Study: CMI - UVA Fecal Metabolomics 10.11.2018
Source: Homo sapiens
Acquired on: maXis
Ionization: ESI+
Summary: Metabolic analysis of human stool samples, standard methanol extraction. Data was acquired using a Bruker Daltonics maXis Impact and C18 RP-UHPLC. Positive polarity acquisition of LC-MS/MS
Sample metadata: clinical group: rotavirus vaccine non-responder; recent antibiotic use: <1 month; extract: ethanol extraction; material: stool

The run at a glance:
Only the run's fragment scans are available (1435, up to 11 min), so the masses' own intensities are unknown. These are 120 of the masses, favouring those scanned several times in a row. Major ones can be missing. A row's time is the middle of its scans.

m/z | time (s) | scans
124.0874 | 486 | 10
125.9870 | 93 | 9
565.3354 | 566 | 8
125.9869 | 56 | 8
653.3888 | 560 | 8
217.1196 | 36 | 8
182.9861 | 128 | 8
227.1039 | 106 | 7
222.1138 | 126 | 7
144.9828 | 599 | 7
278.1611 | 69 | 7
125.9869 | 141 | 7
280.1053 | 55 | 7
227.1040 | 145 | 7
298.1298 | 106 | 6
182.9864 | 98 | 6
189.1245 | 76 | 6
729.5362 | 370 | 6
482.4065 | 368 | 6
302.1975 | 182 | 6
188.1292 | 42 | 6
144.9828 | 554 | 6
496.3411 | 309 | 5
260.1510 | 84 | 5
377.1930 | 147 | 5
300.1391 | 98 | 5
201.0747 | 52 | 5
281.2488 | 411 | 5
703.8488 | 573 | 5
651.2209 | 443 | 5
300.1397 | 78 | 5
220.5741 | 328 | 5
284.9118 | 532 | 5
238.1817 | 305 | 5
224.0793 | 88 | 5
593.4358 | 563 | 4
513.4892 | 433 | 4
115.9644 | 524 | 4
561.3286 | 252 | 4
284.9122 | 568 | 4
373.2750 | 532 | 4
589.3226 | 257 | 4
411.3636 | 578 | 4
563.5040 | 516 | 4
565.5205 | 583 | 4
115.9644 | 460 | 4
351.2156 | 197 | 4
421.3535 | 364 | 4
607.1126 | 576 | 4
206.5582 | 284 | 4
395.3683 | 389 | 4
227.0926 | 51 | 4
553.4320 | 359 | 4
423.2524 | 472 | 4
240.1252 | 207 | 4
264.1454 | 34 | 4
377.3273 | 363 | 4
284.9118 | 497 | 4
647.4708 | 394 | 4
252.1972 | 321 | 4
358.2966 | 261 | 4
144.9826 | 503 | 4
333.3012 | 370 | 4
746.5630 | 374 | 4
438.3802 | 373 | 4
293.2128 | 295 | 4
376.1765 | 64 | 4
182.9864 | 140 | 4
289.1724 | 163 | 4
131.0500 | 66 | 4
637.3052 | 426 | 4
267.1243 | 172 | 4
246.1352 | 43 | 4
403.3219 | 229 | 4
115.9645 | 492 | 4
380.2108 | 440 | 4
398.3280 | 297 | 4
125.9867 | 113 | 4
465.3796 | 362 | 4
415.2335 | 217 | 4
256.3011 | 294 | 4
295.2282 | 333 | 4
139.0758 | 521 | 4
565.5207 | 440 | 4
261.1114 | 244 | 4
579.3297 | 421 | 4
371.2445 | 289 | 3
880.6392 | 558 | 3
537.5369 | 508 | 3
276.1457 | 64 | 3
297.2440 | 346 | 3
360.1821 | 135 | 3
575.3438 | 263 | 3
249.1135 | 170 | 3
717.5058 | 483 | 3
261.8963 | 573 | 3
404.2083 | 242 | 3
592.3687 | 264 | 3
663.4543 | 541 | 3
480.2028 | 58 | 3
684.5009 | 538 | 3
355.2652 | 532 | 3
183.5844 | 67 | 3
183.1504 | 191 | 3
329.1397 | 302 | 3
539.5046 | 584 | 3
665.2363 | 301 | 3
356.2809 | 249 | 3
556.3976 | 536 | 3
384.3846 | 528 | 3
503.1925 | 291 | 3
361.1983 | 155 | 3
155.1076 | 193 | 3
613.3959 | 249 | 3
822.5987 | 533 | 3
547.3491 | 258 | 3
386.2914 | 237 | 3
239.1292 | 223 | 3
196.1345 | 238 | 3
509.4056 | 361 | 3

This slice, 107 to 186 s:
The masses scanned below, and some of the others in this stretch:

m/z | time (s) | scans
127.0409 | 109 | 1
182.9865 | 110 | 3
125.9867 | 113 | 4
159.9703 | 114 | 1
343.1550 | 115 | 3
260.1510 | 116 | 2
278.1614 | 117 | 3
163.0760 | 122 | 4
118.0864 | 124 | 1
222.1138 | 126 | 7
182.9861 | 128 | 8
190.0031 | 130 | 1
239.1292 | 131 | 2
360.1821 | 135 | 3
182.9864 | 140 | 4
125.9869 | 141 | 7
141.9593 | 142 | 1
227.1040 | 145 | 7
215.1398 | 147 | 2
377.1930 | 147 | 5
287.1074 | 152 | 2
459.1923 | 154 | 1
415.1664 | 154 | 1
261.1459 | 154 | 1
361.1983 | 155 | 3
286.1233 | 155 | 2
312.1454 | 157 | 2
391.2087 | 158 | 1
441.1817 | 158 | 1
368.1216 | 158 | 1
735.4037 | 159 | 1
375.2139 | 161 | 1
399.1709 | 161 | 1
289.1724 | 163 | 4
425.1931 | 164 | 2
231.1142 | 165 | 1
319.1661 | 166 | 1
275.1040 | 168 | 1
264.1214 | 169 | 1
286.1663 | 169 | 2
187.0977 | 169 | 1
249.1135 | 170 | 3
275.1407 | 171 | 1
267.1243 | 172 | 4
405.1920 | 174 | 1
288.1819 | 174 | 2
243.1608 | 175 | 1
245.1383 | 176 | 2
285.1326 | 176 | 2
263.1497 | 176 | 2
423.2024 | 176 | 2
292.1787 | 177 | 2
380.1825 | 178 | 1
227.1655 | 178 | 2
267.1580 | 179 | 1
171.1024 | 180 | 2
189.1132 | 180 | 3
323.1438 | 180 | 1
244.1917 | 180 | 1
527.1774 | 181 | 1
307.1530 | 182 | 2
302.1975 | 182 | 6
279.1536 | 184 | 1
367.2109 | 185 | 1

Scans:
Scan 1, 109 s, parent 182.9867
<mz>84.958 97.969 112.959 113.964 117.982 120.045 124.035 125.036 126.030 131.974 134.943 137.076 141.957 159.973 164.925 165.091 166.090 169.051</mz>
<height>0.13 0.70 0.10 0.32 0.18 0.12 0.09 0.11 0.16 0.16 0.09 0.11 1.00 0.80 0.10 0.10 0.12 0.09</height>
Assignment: Reads as inorganic or metal-containing ion. Estimated probability 0.80.

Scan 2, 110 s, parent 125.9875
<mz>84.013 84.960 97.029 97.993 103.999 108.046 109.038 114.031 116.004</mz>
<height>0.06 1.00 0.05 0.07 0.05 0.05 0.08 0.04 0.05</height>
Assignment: Reads as inorganic or metal-containing ion. A better scan would help confirm this. Estimated probability 0.73.

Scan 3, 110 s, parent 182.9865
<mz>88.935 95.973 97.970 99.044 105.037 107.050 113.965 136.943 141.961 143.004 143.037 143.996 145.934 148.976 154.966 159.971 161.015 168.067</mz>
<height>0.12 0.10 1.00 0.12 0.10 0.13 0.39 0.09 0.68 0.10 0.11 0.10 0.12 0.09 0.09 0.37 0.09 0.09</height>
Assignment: Reads as inorganic or metal-containing ion. A better scan would help confirm this. Estimated probability 0.78.

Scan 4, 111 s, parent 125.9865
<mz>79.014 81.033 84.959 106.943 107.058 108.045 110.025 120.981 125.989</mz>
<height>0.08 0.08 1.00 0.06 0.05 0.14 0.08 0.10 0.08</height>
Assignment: Probably not a sample metabolite as such: calcium adduct ion, CaC3H4NO2+. Estimated probability 0.65.

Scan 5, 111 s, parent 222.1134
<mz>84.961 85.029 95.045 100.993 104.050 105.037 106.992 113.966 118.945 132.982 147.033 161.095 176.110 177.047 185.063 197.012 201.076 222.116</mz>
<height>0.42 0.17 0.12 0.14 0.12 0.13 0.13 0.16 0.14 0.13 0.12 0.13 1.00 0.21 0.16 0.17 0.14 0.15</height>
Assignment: C12H16NO3+; most likely C12H15NO3 as [M+H]+. No structure assigned. Much of the strong signal is not assigned to this ion.

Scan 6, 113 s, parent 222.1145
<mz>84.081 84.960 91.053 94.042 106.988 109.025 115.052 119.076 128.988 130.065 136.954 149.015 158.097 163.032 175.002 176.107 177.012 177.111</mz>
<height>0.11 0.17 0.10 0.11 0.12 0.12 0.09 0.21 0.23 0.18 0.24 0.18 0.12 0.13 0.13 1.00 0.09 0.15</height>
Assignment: Tentative composition C12H16NO3+.

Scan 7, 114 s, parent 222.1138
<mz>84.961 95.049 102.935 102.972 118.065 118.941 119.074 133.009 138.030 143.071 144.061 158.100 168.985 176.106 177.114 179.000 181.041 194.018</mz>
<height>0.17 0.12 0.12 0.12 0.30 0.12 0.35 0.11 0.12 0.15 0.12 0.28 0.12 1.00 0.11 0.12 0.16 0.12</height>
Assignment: C12H16NO3+; most likely C12H15NO3 as [M+H]+. No structure assigned.

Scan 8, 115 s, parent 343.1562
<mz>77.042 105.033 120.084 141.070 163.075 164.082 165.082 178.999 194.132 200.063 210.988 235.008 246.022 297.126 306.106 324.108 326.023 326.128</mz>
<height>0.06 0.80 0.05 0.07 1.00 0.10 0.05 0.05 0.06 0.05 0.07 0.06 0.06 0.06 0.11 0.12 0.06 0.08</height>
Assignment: [M+H]+ of C20H22O5; probably Di(propylene glycol) dibenzoate, CC(COCC(C)OC(=O)c1ccccc1)OC(=O)c1ccccc1 or a near isomer. Estimated probability 0.75. Likely class: Benzene and substituted derivatives.
Peaks: 163.075 C10H11O2+ (loss of C10H12O3); 141.070 C11H9+; 105.033 C7H5O+
Candidates for C20H22O5 [M+H]+, with the chance of each: Di(propylene glycol) dibenzoate, CC(COCC(C)OC(=O)c1ccccc1)OC(=O)c1ccccc1 0.43; 3-(3-benzoyloxypropoxy)propyl benzoate, O=C(OCCCOCCCOC(=O)c1ccccc1)c1ccccc1 0.09; 2-(2-benzoyloxypropoxy)propyl benzoate, CC(COC(=O)c1ccccc1)OCC(C)OC(=O)c1ccccc1 0.09; 3-(2-benzoyloxypropoxy)propyl benzoate, CC(COCCCOC(=O)c1ccccc1)OC(=O)c1ccccc1 0.05; something else 0.34

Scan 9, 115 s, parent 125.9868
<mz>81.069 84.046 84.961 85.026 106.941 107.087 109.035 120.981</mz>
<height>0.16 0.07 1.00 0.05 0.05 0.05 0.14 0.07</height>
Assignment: Reads as inorganic or metal-containing ion. Estimated probability 0.80.

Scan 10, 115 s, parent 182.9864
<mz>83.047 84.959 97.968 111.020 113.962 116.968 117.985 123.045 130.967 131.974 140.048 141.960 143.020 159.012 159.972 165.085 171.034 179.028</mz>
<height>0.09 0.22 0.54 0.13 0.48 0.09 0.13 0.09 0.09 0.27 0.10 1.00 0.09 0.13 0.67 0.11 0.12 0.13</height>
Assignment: Reads as inorganic or metal-containing ion. A better scan would help confirm this. Estimated probability 0.78.

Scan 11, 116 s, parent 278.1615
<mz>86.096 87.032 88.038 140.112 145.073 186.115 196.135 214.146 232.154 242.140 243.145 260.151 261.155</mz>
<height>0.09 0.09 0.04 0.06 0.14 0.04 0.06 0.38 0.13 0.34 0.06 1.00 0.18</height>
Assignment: C12H24NO6+; most likely C12H23NO6 as [M+H]+. No structure assigned. Estimated probability 0.97.
Peaks: 260.151 C12H22NO5+ (loss of H2O); 242.140 C12H20NO4+ (loss of 2 H2O); 232.154 C11H22NO4+ (loss of CH2O2); 214.146 C11H20NO3+ (loss of CH2O2 + H2O); 196.135 C11H18NO2+; 88.038 C3H6NO2+ (loss of C9H18O4); 86.096 C5H12N+ (loss of C7H12O6)

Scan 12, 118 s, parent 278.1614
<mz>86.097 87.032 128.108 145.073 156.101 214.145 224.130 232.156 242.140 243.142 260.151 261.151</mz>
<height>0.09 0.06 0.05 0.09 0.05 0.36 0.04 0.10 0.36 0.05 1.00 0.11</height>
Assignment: C12H24NO6+; most likely C12H23NO6 as [M+H]+. No structure assigned. Estimated probability 0.97.
Peaks: 260.151 C12H22NO5+ (loss of H2O); 242.140 C12H20NO4+ (loss of 2 H2O); 232.156 C11H22NO4+ (loss of CH2O2); 224.130 C12H18NO3+ (loss of 3 H2O); 214.145 C11H20NO3+ (loss of CH2O2 + H2O); 128.108 C7H14NO+ (loss of C5H10O5); 86.097 C5H12N+ (loss of C7H12O6)

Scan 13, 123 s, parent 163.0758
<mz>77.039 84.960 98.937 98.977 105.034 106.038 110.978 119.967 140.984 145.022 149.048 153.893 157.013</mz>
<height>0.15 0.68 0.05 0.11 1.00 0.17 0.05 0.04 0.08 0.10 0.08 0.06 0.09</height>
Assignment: Ion formula C10H11O2+; adduct and structure open. Estimated probability 0.99.
Peaks: 105.034 C7H5O+ (loss of C3H6O); 77.039 C6H5+ (loss of C4H6O2)
Candidates for C10H12O3 [M+H-H2O]+, with the chance of each: 2-hydroxypropyl benzoate, CC(O)COC(=O)c1ccccc1 0.06; 3-hydroxypropyl benzoate, O=C(OCCCO)c1ccccc1 0.04; something else 0.90

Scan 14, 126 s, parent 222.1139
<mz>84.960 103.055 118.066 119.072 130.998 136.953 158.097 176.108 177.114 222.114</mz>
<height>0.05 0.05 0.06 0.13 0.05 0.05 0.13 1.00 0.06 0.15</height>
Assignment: C12H16NO3+; most likely C12H15NO3 as [M+H]+. No structure assigned. Estimated probability 0.91.
Peaks: 222.114 C12H16NO3+ precursor; 176.108 C11H14NO+ (loss of CH2O2); 158.097 C11H12N+ (loss of CH2O2 + H2O); 119.072 C5H11O3+ (loss of C7H5N); 118.066 C8H8N+ (loss of C4H8O3); 103.055 C8H7+ (loss of C4H9NO3)
Candidates for C12H15NO3 [M+H]+, with the chance of each: 2-(2-oxopropylamino)-3-phenylpropanoic acid, CC(=O)CNC(Cc1ccccc1)C(=O)O 0.54; something else 0.46

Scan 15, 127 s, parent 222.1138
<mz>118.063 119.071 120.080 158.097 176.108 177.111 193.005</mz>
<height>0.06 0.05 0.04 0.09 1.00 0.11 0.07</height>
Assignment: C12H16NO3+; most likely C12H15NO3 as [M+H]+. No structure assigned. Estimated probability 0.95. Likely class: Carboxylic acids and derivatives.
Peaks: 176.108 C11H14NO+ (loss of CH2O2); 158.097 C11H12N+ (loss of CH2O2 + H2O); 120.080 C8H10N+ (loss of C4H6O3); 119.071 C5H11O3+ (loss of C7H5N)
Candidates for C12H15NO3 [M+H]+, with the chance of each: 2-(2-oxopropylamino)-3-phenylpropanoic acid, CC(=O)CNC(Cc1ccccc1)C(=O)O 0.17; something else 0.83

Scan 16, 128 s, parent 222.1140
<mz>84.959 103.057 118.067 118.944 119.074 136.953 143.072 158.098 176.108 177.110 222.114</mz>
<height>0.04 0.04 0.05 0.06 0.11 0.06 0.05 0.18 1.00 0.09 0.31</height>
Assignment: C12H16NO3+; most likely C12H15NO3 as [M+H]+. No structure assigned. Estimated probability 0.95. Likely class: Carboxylic acids and derivatives.
Peaks: 222.114 C12H16NO3+ precursor; 176.108 C11H14NO+ (loss of CH2O2); 158.098 C11H12N+ (loss of CH2O2 + H2O); 143.072 C7H11O3+ (loss of C5H5N); 118.067 C8H8N+ (loss of C4H8O3)
Candidates for C12H15NO3 [M+H]+, with the chance of each: 2-(2-oxopropylamino)-3-phenylpropanoic acid, CC(=O)CNC(Cc1ccccc1)C(=O)O 0.17; something else 0.83

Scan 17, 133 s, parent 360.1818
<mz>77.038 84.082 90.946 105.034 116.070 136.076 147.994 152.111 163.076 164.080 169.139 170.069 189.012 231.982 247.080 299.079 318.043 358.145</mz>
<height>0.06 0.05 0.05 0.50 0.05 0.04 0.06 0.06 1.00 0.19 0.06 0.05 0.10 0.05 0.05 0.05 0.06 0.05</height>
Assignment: Ion formula C20H26NO5+; adduct and structure open. Estimated probability 0.97.
Peaks: 163.076 C10H11O2+ (loss of C10H15NO3); 136.076 C8H10NO+; 116.070 C5H10NO2+; 105.034 C7H5O+; 84.082 C5H10N+; 77.038 C6H5+

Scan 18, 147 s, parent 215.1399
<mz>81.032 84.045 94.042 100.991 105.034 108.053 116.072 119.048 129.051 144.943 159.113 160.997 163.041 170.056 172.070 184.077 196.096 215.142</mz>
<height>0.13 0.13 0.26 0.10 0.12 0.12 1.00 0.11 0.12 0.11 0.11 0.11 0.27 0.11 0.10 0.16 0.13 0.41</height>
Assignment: C10H19N2O3+; most likely C10H18N2O3 as [M+H]+. No structure assigned. A better scan would help confirm this. Estimated probability 0.85.
Peaks: 215.142 C10H19N2O3+ precursor; 159.113 C7H15N2O2+ (loss of C3H4O); 119.048 C8H7O+; 116.072 C5H10NO2+ (loss of C5H9NO); 105.034 C7H5O+; 84.045 C4H6NO+ (loss of C6H13NO2)

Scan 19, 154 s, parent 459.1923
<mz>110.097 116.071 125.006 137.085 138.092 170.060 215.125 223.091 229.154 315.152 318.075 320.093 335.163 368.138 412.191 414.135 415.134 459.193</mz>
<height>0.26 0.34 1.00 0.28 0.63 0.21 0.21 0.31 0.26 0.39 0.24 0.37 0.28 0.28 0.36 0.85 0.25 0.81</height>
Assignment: Neutral losses: C2H7N to 414.135. By mass alone: 116.071 C5H10NO2+. Formula candidates: C19H31N4O7S+ 0.14. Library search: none.

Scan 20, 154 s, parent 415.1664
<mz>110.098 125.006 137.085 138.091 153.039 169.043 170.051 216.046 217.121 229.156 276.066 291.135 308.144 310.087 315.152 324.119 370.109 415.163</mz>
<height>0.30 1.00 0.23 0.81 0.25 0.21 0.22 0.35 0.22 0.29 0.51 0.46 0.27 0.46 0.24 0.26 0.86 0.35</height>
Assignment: Neutral losses: C2H7N to 370.109. By mass alone: 110.098 C7H12N+. No formula scored well. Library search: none.

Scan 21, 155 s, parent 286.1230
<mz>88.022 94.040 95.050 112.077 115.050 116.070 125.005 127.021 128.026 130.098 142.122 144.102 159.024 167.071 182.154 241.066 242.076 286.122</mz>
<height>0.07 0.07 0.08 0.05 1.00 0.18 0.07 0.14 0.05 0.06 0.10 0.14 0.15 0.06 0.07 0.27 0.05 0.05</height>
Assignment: Neutral losses: C2H7N to 241.066. By mass alone: 116.070 C5H10NO2+. Formula candidates: C12H20N3O3S+ 0.46. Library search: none.

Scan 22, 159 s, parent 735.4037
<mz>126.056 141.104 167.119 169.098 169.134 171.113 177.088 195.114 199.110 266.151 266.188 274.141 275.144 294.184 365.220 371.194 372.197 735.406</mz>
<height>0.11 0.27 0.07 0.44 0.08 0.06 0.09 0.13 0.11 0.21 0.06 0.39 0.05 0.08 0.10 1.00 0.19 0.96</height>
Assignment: C34H55N8O10+; most likely C34H54N8O10 as [M+H]+. No structure assigned. A better scan would help confirm this. Estimated probability 0.72.
Peaks: 735.406 C34H55N8O10+ precursor; 294.184 C15H24N3O3+; 266.188 C14H24N3O2+; 266.151 C13H20N3O3+; 199.110 C9H15N2O3+; 195.114 C10H15N2O2+; 169.134 C9H17N2O+; 169.098 C8H13N2O2+; 167.119 C9H15N2O+; 141.104 C7H13N2O+; 126.056 C6H8NO2+

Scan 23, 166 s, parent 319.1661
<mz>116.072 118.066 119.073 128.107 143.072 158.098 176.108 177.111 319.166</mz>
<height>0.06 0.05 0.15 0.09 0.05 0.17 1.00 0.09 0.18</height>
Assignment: C17H23N2O4+; most likely C17H22N2O4 as [M+H]+. No structure assigned. Estimated probability 0.72. Likely class: Carboxylic acids and derivatives.
Peaks: 319.166 C17H23N2O4+ precursor; 176.108 C11H14NO+ (loss of C6H9NO3); 158.098 C11H12N+ (loss of C6H11NO4); 143.072 C7H11O3+ (loss of C10H12N2O); 128.107 C7H14NO+ (loss of C10H9NO3); 118.066 C8H8N+; 116.072 C5H10NO2+

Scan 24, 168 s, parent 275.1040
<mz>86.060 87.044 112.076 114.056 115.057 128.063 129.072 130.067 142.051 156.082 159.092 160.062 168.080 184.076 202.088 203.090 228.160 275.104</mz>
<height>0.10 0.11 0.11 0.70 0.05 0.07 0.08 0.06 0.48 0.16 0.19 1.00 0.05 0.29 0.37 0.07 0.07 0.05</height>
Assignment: Formula candidates: C14H15N2O4+ 0.87. The first would be C14H14N2O4 as [M+H]+. If C14H15N2O4+: fragment formulas: 202.088 C12H12NO2+, 184.076 C12H10NO+, 168.080 C12H10N+, 160.062 C6H10NO4+, 159.092 C10H11N2+, 156.082 C11H10N+, 142.051 C6H8NO3+, 130.067 C9H8N+, 129.072 C10H9+, 114.056 C5H8NO2+, 112.076 C6H10NO+, 87.044 C4H7O2+, 86.060 C4H8NO+. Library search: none.

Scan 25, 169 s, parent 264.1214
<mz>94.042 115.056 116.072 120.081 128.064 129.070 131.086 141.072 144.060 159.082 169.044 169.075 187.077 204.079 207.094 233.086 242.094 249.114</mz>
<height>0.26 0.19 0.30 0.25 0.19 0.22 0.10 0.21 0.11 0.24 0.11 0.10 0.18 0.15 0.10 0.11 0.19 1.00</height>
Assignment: By mass alone: 116.072 C5H10NO2+. Formula candidates: C14H18NO4+ 0.40. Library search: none.

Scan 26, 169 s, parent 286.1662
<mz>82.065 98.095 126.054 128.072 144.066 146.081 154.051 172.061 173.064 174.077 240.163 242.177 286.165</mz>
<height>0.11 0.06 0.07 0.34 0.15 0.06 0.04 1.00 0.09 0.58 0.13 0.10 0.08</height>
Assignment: Tentative composition C14H24NO5+. Estimated probability 0.83.
Peaks: 286.165 C14H24NO5+ precursor; 242.177 C13H24NO3+ (loss of CO2); 240.163 C13H22NO3+ (loss of CH2O2); 174.077 C7H12NO4+ (loss of C7H12O); 172.061 C7H10NO4+ (loss of C7H14O); 154.051 C7H8NO3+ (loss of C7H16O2); 146.081 C6H12NO3+ (loss of C8H12O2); 144.066 C6H10NO3+ (loss of C8H14O2); 128.072 C6H10NO2+ (loss of C8H14O3); 126.054 C6H8NO2+ (loss of C8H16O3); 82.065 C5H8N+

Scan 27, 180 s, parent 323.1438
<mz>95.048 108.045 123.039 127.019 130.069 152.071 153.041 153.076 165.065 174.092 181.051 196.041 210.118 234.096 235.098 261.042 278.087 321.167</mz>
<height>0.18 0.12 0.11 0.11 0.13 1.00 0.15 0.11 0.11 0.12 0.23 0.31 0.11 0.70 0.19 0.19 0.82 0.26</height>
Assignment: Neutral losses: C2H7N to 278.087. No formula scored well. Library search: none.

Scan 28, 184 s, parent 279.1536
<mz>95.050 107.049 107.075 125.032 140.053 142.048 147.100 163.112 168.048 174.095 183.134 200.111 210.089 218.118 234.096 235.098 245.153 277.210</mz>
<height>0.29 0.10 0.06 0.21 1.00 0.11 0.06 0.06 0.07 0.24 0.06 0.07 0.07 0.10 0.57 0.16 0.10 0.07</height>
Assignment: Neutral losses: C2H7N to 234.096. Formula candidates: C15H23N2OS+ 0.30. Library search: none.

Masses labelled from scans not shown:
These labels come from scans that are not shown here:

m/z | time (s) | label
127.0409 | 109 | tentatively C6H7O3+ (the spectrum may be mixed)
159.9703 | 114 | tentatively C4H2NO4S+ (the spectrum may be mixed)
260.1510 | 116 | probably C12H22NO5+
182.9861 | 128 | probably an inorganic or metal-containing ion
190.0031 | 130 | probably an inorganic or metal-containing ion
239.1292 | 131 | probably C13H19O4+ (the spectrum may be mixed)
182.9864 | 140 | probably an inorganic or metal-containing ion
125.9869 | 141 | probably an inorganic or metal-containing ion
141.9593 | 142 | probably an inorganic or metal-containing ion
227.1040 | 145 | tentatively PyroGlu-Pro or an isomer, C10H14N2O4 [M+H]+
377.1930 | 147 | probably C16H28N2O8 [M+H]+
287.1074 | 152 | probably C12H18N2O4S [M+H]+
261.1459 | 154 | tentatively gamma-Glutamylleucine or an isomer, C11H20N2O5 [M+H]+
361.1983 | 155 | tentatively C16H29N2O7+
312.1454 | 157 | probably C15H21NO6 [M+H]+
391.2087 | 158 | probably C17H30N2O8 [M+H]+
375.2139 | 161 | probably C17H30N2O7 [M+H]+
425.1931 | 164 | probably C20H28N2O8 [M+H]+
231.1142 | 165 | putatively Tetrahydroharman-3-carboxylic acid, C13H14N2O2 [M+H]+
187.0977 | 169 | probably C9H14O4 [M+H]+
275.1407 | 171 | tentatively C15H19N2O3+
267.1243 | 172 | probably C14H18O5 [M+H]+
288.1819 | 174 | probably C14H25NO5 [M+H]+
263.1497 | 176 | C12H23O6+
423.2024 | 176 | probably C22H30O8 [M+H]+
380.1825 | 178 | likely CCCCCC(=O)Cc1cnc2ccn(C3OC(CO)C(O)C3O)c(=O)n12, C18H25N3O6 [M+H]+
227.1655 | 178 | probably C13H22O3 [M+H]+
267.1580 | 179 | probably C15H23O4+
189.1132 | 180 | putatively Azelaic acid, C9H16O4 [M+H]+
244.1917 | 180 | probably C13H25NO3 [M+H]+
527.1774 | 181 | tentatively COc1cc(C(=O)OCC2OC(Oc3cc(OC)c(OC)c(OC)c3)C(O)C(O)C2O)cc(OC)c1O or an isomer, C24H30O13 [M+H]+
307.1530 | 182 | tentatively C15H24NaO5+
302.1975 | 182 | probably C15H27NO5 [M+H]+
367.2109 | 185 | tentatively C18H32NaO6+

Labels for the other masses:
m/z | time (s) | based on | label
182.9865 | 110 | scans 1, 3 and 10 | probably an inorganic or metal-containing ion
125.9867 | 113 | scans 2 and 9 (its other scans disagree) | probably an inorganic or metal-containing ion
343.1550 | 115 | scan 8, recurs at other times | likely Di(propylene glycol) dibenzoate or an isomer, C20H22O5 [M+H]+, usually a lab contaminant (perhaps background, or a peak's tail)
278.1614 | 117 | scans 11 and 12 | probably C12H23NO6 [M+H]+
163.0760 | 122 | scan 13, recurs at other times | C10H11O2+ (perhaps background, or a peak's tail)
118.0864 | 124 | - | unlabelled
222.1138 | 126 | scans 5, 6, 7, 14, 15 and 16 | probably C12H15NO3 [M+H]+ (the spectrum may be mixed)
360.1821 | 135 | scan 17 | C20H26NO5+
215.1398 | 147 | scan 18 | probably C10H18N2O3 [M+H]+
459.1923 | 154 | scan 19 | unlabelled
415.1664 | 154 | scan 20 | unlabelled
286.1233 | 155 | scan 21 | unlabelled
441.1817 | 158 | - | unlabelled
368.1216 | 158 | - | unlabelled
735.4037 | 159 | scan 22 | probably C34H54N8O10 [M+H]+
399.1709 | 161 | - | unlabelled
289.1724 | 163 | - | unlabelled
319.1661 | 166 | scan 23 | probably C17H22N2O4 [M+H]+
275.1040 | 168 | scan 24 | unlabelled
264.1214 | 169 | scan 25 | unlabelled
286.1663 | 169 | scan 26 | tentatively C14H24NO5+
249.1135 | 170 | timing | probably [M+H-H2O]+ of the molecule that gives 267.1243 (C14H18O5)
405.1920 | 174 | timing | probably [M+H-H2O]+ of the molecule that gives 423.2024 (C22H30O8)
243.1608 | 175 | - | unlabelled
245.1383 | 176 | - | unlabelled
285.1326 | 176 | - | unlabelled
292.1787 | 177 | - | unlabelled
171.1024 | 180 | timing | probably [M+H-H2O]+ of the molecule that gives 189.1132 (putatively Azelaic acid)
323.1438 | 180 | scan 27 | unlabelled
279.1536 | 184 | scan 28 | unlabelled

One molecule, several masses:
- At 172 s, 2 masses probably come from one molecule, C14H18O5: 267.1243 [M+H]+ and 249.1135 [M+H-H2O]+.
- At 176 s, 2 masses probably come from one molecule, C22H30O8: 423.2024 [M+H]+ and 405.1920 [M+H-H2O]+.
- At 180 s, 2 masses probably come from one molecule, putatively Azelaic acid (C9H16O4): 189.1132 [M+H]+ and 171.1024 [M+H-H2O]+.